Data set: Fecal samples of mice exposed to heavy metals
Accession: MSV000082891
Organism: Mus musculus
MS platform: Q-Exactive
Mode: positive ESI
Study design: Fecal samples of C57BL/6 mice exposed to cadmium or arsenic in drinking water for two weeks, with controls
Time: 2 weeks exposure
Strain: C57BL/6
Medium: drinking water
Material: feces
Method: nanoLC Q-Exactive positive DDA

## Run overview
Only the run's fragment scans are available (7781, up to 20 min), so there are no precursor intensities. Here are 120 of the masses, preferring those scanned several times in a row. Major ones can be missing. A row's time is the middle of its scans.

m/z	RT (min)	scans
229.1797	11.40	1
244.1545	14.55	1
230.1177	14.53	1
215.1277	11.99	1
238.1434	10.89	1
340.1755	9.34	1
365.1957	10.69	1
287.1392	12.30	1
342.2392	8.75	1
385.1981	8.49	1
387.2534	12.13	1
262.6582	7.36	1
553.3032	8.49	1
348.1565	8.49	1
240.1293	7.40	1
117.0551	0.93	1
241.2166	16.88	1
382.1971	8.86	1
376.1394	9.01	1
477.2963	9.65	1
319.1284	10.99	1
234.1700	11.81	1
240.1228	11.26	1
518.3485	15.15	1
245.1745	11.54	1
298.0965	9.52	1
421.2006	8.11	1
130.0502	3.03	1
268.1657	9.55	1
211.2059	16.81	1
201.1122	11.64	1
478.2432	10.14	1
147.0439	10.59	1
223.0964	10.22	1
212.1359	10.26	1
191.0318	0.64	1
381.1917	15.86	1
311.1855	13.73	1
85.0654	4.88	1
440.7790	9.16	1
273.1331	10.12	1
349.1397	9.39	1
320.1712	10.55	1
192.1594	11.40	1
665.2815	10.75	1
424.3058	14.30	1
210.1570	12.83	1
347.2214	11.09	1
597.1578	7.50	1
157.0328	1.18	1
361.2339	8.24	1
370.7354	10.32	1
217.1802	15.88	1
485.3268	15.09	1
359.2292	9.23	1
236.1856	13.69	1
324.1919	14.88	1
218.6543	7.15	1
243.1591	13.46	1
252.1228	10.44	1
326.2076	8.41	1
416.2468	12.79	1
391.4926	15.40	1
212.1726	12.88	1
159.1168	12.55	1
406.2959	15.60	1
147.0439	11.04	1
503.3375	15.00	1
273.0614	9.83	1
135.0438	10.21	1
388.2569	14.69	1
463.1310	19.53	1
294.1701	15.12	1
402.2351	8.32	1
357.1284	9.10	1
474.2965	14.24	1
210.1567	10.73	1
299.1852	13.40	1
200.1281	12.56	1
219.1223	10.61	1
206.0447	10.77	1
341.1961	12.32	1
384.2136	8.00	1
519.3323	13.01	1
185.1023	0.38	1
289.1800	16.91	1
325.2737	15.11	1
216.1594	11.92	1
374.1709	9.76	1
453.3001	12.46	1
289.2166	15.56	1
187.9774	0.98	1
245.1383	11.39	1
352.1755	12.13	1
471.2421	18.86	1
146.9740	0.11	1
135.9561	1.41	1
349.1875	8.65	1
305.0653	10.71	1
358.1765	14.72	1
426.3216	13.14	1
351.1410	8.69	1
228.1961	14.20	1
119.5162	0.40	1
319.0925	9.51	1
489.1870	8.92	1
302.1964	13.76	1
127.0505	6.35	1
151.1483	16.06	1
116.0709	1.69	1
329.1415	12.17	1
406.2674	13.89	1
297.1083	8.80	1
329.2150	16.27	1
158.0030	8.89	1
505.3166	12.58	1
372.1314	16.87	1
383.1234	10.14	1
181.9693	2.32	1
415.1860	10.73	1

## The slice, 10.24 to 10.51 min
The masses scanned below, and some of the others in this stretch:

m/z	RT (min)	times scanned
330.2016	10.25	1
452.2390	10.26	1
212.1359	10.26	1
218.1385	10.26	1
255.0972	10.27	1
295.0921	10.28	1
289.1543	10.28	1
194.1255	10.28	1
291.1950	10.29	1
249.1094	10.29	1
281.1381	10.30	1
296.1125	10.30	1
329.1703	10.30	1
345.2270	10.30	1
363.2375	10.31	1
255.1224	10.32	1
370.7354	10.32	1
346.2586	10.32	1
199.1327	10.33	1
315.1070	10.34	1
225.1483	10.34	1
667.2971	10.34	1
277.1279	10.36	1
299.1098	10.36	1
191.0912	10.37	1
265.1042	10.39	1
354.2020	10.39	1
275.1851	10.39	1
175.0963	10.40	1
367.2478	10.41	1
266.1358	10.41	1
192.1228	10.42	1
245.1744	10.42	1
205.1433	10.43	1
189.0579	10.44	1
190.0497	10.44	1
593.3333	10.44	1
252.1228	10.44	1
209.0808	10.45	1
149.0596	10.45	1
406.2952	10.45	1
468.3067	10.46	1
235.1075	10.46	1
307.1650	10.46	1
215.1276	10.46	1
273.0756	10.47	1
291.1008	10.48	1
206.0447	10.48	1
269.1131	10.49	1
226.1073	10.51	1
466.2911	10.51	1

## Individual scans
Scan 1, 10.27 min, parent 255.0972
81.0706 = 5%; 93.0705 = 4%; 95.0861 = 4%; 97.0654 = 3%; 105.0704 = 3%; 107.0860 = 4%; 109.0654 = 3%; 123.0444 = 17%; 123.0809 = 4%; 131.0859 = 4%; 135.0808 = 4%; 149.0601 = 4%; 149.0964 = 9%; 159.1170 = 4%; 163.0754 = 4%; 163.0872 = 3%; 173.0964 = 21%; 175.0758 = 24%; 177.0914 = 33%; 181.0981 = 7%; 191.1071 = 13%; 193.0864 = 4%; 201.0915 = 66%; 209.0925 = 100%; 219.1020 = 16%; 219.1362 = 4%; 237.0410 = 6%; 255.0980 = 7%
Best ion formula, uncertain: C11H15N2O5+.

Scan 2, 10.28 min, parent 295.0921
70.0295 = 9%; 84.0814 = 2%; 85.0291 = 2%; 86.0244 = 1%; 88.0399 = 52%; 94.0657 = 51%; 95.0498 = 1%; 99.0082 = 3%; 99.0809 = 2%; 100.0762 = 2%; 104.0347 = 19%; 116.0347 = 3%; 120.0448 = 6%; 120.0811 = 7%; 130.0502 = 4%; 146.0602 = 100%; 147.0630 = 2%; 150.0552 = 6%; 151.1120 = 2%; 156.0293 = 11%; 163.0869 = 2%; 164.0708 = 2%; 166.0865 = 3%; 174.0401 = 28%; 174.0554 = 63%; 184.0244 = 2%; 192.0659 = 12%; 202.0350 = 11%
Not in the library, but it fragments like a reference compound (CC(=O)NC(CC(=O)c1ccccc1N)C(=O)O) offset by +43.9898 = +CO2. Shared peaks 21, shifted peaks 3. Ion C13H15N2O6+, neutral C13H14N2O6. Likely change: a carboxyl group added. The link is tentative.
Peaks: 70.0295 C3H4NO+; 88.0399 C3H6NO2+; 94.0657 C6H8N+; 95.0498 C6H7O+; 99.0082 C4H3O3+; 104.0347 C3H6NO3+; 116.0347 C4H6NO3+; 120.0448 C7H6NO+; 130.0502 C5H8NO3+; 146.0602 C9H8NO+; 150.0552 C8H8NO2+; 163.0869 C9H11N2O+; 164.0708 C9H10NO2+; 174.0401 C6H8NO5+; 174.0554 C10H8NO2+; 192.0659 C10H10NO3+; 202.0350 C7H8NO6+

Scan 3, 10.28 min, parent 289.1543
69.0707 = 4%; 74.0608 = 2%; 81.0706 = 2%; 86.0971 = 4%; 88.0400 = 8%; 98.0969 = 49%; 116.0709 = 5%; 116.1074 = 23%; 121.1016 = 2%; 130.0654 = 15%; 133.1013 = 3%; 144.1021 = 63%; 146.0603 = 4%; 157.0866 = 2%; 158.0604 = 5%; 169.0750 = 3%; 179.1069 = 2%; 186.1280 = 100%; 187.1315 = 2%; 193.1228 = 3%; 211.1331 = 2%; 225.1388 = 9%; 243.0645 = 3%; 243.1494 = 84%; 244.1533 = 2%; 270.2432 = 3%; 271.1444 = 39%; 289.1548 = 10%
Ion C16H21N2O3+, likely [M+H]+ of C16H20N2O3; structure open.
Peaks: 88.0400 C3H6NO2+; 98.0969 C6H12N+; 116.0709 C5H10NO2+; 116.1074 C6H14NO+; 130.0654 C9H8N+; 144.1021 C7H14NO2+; 146.0603 C9H8NO+; 158.0604 C10H8NO+; 186.1280 C13H16N+; 225.1388 C15H17N2+; 243.1494 C15H19N2O+; 271.1444 C16H19N2O2+; 289.1548 precursor
Structure candidates for C16H20N2O3 [M+H]+, most likely first: CCC(C)C(NCC(=O)c1c[nH]c2ccccc12)C(=O)O (in silico), p=0.15; none of these, p=0.85

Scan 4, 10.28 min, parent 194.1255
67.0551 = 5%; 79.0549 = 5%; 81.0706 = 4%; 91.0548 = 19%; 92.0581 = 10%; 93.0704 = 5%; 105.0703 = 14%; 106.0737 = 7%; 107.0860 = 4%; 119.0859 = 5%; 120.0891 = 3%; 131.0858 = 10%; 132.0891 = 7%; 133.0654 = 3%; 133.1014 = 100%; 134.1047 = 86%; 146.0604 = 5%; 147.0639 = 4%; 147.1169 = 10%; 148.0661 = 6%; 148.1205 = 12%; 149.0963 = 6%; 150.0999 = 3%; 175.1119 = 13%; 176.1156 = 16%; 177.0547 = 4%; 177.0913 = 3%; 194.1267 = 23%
[M+H-H2O]+ of C12H18O3; probably Jasmonic acid, CCC=CCC1C(=O)CCC1CC(=O)O or a near isomer. What was isolated is the M+1 isotope of that ion.

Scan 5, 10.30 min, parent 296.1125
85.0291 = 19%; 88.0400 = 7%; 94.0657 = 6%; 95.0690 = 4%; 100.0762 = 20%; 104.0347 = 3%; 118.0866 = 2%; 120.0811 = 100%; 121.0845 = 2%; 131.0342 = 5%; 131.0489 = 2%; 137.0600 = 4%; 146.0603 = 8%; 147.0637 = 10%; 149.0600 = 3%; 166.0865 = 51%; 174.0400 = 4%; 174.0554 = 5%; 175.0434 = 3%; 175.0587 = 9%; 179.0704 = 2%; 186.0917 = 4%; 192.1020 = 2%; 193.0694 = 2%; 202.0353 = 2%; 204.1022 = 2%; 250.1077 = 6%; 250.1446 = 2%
Ion C14H18NO6+, likely [M+H]+ of C14H17NO6; structure open. Class: Carboxylic acids and derivatives.
Peaks: 85.0291 C4H5O2+; 88.0400 C3H6NO2+; 94.0657 C6H8N+; 100.0762 C5H10NO+; 120.0811 C8H10N+; 131.0342 C5H7O4+; 137.0600 C8H9O2+; 146.0603 C9H8NO+; 166.0865 C9H12NO2+; 174.0400 C6H8NO5+; 174.0554 C10H8NO2+; 186.0917 C12H12NO+; 250.1077 C13H16NO4+
Structure candidates for C14H17NO6 [M+H]+, most likely first: O=C(CCC(O)C(=O)O)NC(Cc1ccccc1)C(=O)O (in silico), p=0.20; 2-[[(1R)-1-carboxy-2-phenylethyl]amino]pentanedioic acid, O=C(O)CCC(NC(Cc1ccccc1)C(=O)O)C(=O)O, p=0.03; none of these, p=0.77

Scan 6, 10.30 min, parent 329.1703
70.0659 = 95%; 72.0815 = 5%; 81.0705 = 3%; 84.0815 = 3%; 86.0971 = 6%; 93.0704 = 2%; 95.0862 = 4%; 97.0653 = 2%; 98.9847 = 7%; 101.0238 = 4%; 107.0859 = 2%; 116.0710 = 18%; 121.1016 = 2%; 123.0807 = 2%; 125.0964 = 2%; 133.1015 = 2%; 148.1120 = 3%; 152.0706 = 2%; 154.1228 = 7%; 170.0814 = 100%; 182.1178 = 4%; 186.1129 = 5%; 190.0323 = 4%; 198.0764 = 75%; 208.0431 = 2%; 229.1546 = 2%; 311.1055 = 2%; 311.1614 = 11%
Ion C15H25N2O6+, likely [M+H]+ of C15H24N2O6; structure open. Class: Carboxylic acids and derivatives.
Peaks: 70.0659 C4H8N+; 72.0815 C4H10N+; 86.0971 C5H12N+; 95.0862 C7H11+; 116.0710 C5H10NO2+; 154.1228 C9H16NO+; 170.0814 C8H12NO3+; 182.1178 C10H16NO2+; 186.1129 C9H16NO3+; 198.0764 C9H12NO4+; 311.1614 C15H23N2O5+

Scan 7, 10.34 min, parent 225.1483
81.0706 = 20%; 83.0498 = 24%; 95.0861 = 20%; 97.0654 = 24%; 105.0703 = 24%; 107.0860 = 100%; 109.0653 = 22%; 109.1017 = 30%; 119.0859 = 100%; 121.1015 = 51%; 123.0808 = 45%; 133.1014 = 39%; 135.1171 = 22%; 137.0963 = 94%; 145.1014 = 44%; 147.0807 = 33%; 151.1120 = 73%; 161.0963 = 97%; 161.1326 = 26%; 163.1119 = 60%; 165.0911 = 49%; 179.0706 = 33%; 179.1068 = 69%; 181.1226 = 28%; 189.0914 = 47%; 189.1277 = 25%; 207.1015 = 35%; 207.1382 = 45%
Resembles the [M+H]+ spectrum of Walleminone (C=C1CC(O)C(O)C(C)C(=O)CC2C1CC2(C)C, m/z 253.1798); the precursor differs by -C2H4. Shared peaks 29, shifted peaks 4. So [M+H]+ of C13H20O3. The link is tentative.
Peaks: 81.0706 C6H9+; 83.0498 C5H7O+; 95.0861 C7H11+; 97.0654 C6H9O+; 105.0703 C8H9+; 107.0860 C8H11+; 109.0653 C7H9O+; 109.1017 C8H13+; 119.0859 C9H11+; 121.1015 C9H13+; 123.0808 C8H11O+; 133.1014 C10H13+; 135.1171 C10H15+; 137.0963 C9H13O+; 145.1014 C11H13+; 151.1120 C10H15O+; 161.0963 C11H13O+; 161.1326 C12H17+; 163.1119 C11H15O+; 165.0911 C10H13O2+; 179.1068 C11H15O2+; 181.1226 C11H17O2+; 189.1277 C13H17O+; 207.1382 C13H19O2+

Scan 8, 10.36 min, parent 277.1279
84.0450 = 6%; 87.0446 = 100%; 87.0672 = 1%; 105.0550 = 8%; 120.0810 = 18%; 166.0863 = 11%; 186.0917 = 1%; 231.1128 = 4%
By mass alone: 120.0810 C8H10N+, 105.0550 C4H9O3+, 87.0446 C4H7O2+, 84.0450 C4H6NO+. Possible markers: 120.0810 (phenylalanine immonium). Formula candidates: C12H21O7+ 0.25.

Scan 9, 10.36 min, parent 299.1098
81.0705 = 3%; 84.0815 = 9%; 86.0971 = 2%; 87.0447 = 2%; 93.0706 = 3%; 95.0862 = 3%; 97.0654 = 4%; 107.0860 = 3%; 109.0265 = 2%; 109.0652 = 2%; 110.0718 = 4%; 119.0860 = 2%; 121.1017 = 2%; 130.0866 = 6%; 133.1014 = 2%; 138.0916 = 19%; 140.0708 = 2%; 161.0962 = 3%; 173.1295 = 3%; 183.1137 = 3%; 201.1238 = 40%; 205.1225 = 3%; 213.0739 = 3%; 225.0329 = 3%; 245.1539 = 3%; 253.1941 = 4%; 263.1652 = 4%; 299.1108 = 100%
By mass alone: 133.1014 C10H13+, 121.1017 C9H13+, 119.0860 C9H11+, 107.0860 C8H11+, 97.0654 C6H9O+, 95.0862 C7H11+, 93.0706 C7H9+, 87.0447 C4H7O2+, 86.0971 C5H12N+, 84.0815 C5H10N+, 81.0705 C6H9+. Possible markers: 84.0815 (lysine or pipecolate immonium).

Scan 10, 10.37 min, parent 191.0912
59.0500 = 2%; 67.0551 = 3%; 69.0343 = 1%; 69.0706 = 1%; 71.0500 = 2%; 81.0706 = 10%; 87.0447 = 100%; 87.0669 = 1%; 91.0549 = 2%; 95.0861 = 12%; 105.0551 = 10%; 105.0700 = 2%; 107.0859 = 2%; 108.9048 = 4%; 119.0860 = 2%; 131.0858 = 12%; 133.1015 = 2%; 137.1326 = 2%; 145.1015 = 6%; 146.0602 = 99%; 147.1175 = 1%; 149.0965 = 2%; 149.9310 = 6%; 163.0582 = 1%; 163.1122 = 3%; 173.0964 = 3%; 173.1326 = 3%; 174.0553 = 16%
Best ion formula, uncertain: C8H15O5+. Another ion of the same compound would help confirm this.

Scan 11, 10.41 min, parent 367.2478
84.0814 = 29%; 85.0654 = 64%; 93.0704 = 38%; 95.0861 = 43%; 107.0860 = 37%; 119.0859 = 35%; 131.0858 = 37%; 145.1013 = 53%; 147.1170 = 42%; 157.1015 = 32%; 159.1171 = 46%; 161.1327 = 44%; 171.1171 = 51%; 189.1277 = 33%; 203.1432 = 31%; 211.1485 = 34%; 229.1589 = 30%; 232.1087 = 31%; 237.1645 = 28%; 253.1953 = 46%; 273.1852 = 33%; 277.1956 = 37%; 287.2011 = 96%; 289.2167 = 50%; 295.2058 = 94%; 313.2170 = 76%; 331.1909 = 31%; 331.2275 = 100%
Precursor loses 2 H2O to 331.2275, 3 H2O to 313.2170. By mass alone: 161.1327 C12H17+, 159.1171 C12H15+, 157.1015 C12H13+, 147.1170 C11H15+, 145.1013 C11H13+, 131.0858 C10H11+, 119.0859 C9H11+, 107.0860 C8H11+, 95.0861 C7H11+, 93.0704 C7H9+, 85.0654 C5H9O+, 84.0814 C5H10N+. Possible markers: 84.0814 (lysine or pipecolate immonium).

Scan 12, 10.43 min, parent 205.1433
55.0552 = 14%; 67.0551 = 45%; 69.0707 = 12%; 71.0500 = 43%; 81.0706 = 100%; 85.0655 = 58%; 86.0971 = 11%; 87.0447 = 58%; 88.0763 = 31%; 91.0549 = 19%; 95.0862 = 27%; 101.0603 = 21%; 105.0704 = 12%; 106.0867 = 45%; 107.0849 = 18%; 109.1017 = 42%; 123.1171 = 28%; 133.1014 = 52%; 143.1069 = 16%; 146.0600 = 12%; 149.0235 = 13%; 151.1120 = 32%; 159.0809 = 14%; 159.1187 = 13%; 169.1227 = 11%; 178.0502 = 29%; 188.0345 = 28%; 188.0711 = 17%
Precursor loses 2 H2O to 169.1227, 3 H2O to 151.1120. By mass alone: 101.0603 C5H9O2+, 87.0447 C4H7O2+, 86.0971 C5H12N+, 85.0655 C5H9O+, 71.0500 C4H7O+, 69.0707 C5H9+, 55.0552 C4H7+.

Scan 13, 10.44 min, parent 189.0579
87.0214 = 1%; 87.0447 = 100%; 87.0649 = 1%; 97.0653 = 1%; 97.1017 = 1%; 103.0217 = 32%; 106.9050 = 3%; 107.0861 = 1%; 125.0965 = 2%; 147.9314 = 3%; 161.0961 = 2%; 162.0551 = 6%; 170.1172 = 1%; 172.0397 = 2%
Formula candidates: C8H13O3S+ 0.70. If C8H13O3S+: assigned ions: 103.0217 C4H7OS+, 87.0447 C4H7O2+.

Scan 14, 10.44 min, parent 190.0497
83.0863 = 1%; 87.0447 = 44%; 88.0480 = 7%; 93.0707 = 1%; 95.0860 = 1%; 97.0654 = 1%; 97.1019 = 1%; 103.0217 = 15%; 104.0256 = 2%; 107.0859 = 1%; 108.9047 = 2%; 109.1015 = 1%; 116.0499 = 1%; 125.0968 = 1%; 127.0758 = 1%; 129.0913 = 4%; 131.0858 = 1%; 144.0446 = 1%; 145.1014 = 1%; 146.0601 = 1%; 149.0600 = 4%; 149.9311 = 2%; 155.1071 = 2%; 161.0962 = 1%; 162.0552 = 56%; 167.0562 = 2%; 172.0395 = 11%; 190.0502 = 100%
Ion C10H8NO3+, likely [M+H]+ of C10H7NO3; structure open.
Peaks: 162.0552 C9H8NO2+; 172.0395 C10H6NO2+; 190.0502 precursor
Structure candidates for C10H7NO3 [M+H]+, most likely first: 8-hydroxy-2-quinolinecarboxylic acid, O=C(O)c1ccc2cccc(O)c2n1, p=0.14; Kynurenic acid, O=C(O)c1cc(=O)c2ccccc2[nH]1, p=0.05; none of these, p=0.81

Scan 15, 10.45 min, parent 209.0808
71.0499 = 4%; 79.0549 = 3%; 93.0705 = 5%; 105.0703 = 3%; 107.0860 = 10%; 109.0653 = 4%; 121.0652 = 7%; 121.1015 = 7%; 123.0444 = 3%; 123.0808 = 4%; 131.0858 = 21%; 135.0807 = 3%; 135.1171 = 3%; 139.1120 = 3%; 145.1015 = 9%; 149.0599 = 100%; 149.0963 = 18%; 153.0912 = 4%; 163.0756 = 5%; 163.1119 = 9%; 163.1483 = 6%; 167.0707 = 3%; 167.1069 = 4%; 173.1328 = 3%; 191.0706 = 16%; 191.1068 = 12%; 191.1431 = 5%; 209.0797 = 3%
Composition C11H13O4+; not identified further.
Peaks: 93.0705 C7H9+; 107.0860 C8H11+; 109.0653 C7H9O+; 121.0652 C8H9O+; 121.1015 C9H13+; 123.0808 C8H11O+; 131.0858 C10H11+; 149.0599 C9H9O2+; 163.0756 C10H11O2+; 191.0706 C11H11O3+; 209.0797 precursor

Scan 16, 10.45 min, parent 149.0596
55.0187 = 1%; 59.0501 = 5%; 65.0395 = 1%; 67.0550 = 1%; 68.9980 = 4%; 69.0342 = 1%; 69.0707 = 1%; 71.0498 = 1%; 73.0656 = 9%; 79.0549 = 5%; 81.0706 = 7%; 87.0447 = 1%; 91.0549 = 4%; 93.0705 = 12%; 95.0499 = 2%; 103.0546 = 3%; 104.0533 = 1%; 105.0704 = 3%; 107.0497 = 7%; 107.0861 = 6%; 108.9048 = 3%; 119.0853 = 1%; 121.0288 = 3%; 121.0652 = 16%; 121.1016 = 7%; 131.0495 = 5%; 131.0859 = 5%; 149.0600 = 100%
Composition C9H9O2+; not identified further.
Peaks: 55.0187 C3H3O+; 65.0395 C5H5+; 67.0550 C5H7+; 68.9980 C3HO2+; 69.0342 C4H5O+; 79.0549 C6H7+; 91.0549 C7H7+; 93.0705 C7H9+; 95.0499 C6H7O+; 103.0546 C8H7+; 105.0704 C8H9+; 107.0497 C7H7O+; 121.0288 C7H5O2+; 121.0652 C8H9O+; 131.0495 C9H7O+; 149.0600 precursor

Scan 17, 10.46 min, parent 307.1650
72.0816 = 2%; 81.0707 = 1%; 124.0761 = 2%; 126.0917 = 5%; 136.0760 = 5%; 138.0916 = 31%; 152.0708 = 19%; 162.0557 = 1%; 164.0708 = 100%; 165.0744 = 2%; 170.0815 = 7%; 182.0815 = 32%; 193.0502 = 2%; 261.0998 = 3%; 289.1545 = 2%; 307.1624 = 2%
Composition C16H23N2O4+; not identified further.
Peaks: 126.0917 C7H12NO+; 136.0760 C8H10NO+; 138.0916 C8H12NO+; 152.0708 C8H10NO2+; 164.0708 C9H10NO2+; 170.0815 C8H12NO3+; 182.0815 C9H12NO3+

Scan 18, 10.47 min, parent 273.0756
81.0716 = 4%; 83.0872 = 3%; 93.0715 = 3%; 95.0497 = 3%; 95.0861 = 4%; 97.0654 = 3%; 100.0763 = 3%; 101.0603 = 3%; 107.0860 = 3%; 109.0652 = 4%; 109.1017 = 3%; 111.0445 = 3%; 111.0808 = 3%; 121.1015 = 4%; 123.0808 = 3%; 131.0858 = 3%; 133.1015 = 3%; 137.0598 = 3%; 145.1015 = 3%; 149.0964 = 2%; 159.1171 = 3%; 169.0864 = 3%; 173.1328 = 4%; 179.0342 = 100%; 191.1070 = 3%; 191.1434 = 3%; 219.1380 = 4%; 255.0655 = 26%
Ion C15H13O5+, likely [M+H]+ of C15H12O5; structure open.
Peaks: 179.0342 C9H7O4+; 255.0655 C15H11O4+

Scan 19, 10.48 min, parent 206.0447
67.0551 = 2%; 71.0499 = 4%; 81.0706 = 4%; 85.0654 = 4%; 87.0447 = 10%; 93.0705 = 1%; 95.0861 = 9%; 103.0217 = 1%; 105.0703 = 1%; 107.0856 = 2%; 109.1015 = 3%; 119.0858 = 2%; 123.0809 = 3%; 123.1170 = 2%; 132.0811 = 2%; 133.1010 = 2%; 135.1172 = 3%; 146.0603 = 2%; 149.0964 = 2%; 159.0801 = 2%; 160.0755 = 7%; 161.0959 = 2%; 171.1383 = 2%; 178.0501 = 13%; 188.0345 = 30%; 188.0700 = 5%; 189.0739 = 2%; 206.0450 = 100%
Ion C10H8NO4+, likely [M+H]+ of C10H7NO4; structure open. This scan alone may not settle the call.
Peaks: 178.0501 C9H8NO3+; 188.0345 C10H6NO3+; 206.0450 precursor

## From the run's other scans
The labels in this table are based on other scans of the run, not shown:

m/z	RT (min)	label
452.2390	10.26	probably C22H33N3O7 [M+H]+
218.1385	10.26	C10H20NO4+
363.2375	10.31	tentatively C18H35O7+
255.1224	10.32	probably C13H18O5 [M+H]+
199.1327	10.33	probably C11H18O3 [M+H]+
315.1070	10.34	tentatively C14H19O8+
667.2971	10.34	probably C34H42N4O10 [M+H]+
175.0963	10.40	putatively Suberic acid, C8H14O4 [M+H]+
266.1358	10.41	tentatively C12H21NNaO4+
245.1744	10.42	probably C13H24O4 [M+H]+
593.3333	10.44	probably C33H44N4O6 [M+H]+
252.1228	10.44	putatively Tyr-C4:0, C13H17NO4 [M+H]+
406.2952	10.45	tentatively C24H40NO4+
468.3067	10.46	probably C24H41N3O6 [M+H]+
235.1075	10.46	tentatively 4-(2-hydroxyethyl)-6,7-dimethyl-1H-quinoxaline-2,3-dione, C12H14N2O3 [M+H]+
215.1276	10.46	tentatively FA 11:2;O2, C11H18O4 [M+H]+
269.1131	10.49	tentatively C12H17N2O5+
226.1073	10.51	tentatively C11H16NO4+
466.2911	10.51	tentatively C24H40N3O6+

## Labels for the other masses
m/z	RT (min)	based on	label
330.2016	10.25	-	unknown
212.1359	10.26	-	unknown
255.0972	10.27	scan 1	tentatively C11H15N2O5+
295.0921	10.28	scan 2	C13H15N2O6+
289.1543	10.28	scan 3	probably C16H20N2O3 [M+H]+
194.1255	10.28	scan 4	perhaps an isotope peak of C12H17O2+
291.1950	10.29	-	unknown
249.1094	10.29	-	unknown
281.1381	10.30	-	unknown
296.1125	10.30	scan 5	probably C14H17NO6 [M+H]+
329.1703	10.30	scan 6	probably C15H24N2O6 [M+H]+
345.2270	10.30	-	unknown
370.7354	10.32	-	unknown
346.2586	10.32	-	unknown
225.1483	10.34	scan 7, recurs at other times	probably C13H20O3 [M+H]+ (perhaps background, or a peak's tail)
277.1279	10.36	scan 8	unknown
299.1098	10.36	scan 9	unknown
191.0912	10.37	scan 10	tentatively C8H15O5+
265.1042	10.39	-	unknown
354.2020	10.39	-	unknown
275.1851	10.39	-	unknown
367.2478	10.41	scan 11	unknown
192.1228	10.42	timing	probably [M+NH4]+ of the molecule that gives 175.0963 (putatively Suberic acid)
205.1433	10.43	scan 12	unknown
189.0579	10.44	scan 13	unknown
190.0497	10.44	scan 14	probably C10H7NO3 [M+H]+
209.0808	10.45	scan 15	C11H13O4+
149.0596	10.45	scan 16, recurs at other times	C9H9O2+ (perhaps background, or a peak's tail)
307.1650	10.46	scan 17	C16H23N2O4+
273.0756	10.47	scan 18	probably C15H12O5 [M+H]+
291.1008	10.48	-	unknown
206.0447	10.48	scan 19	probably C10H7NO4 [M+H]+

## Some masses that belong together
- At 10.40 min, 2 masses probably come from one molecule, putatively Suberic acid (C8H14O4): 175.0963 [M+H]+ and 192.1228 [M+NH4]+.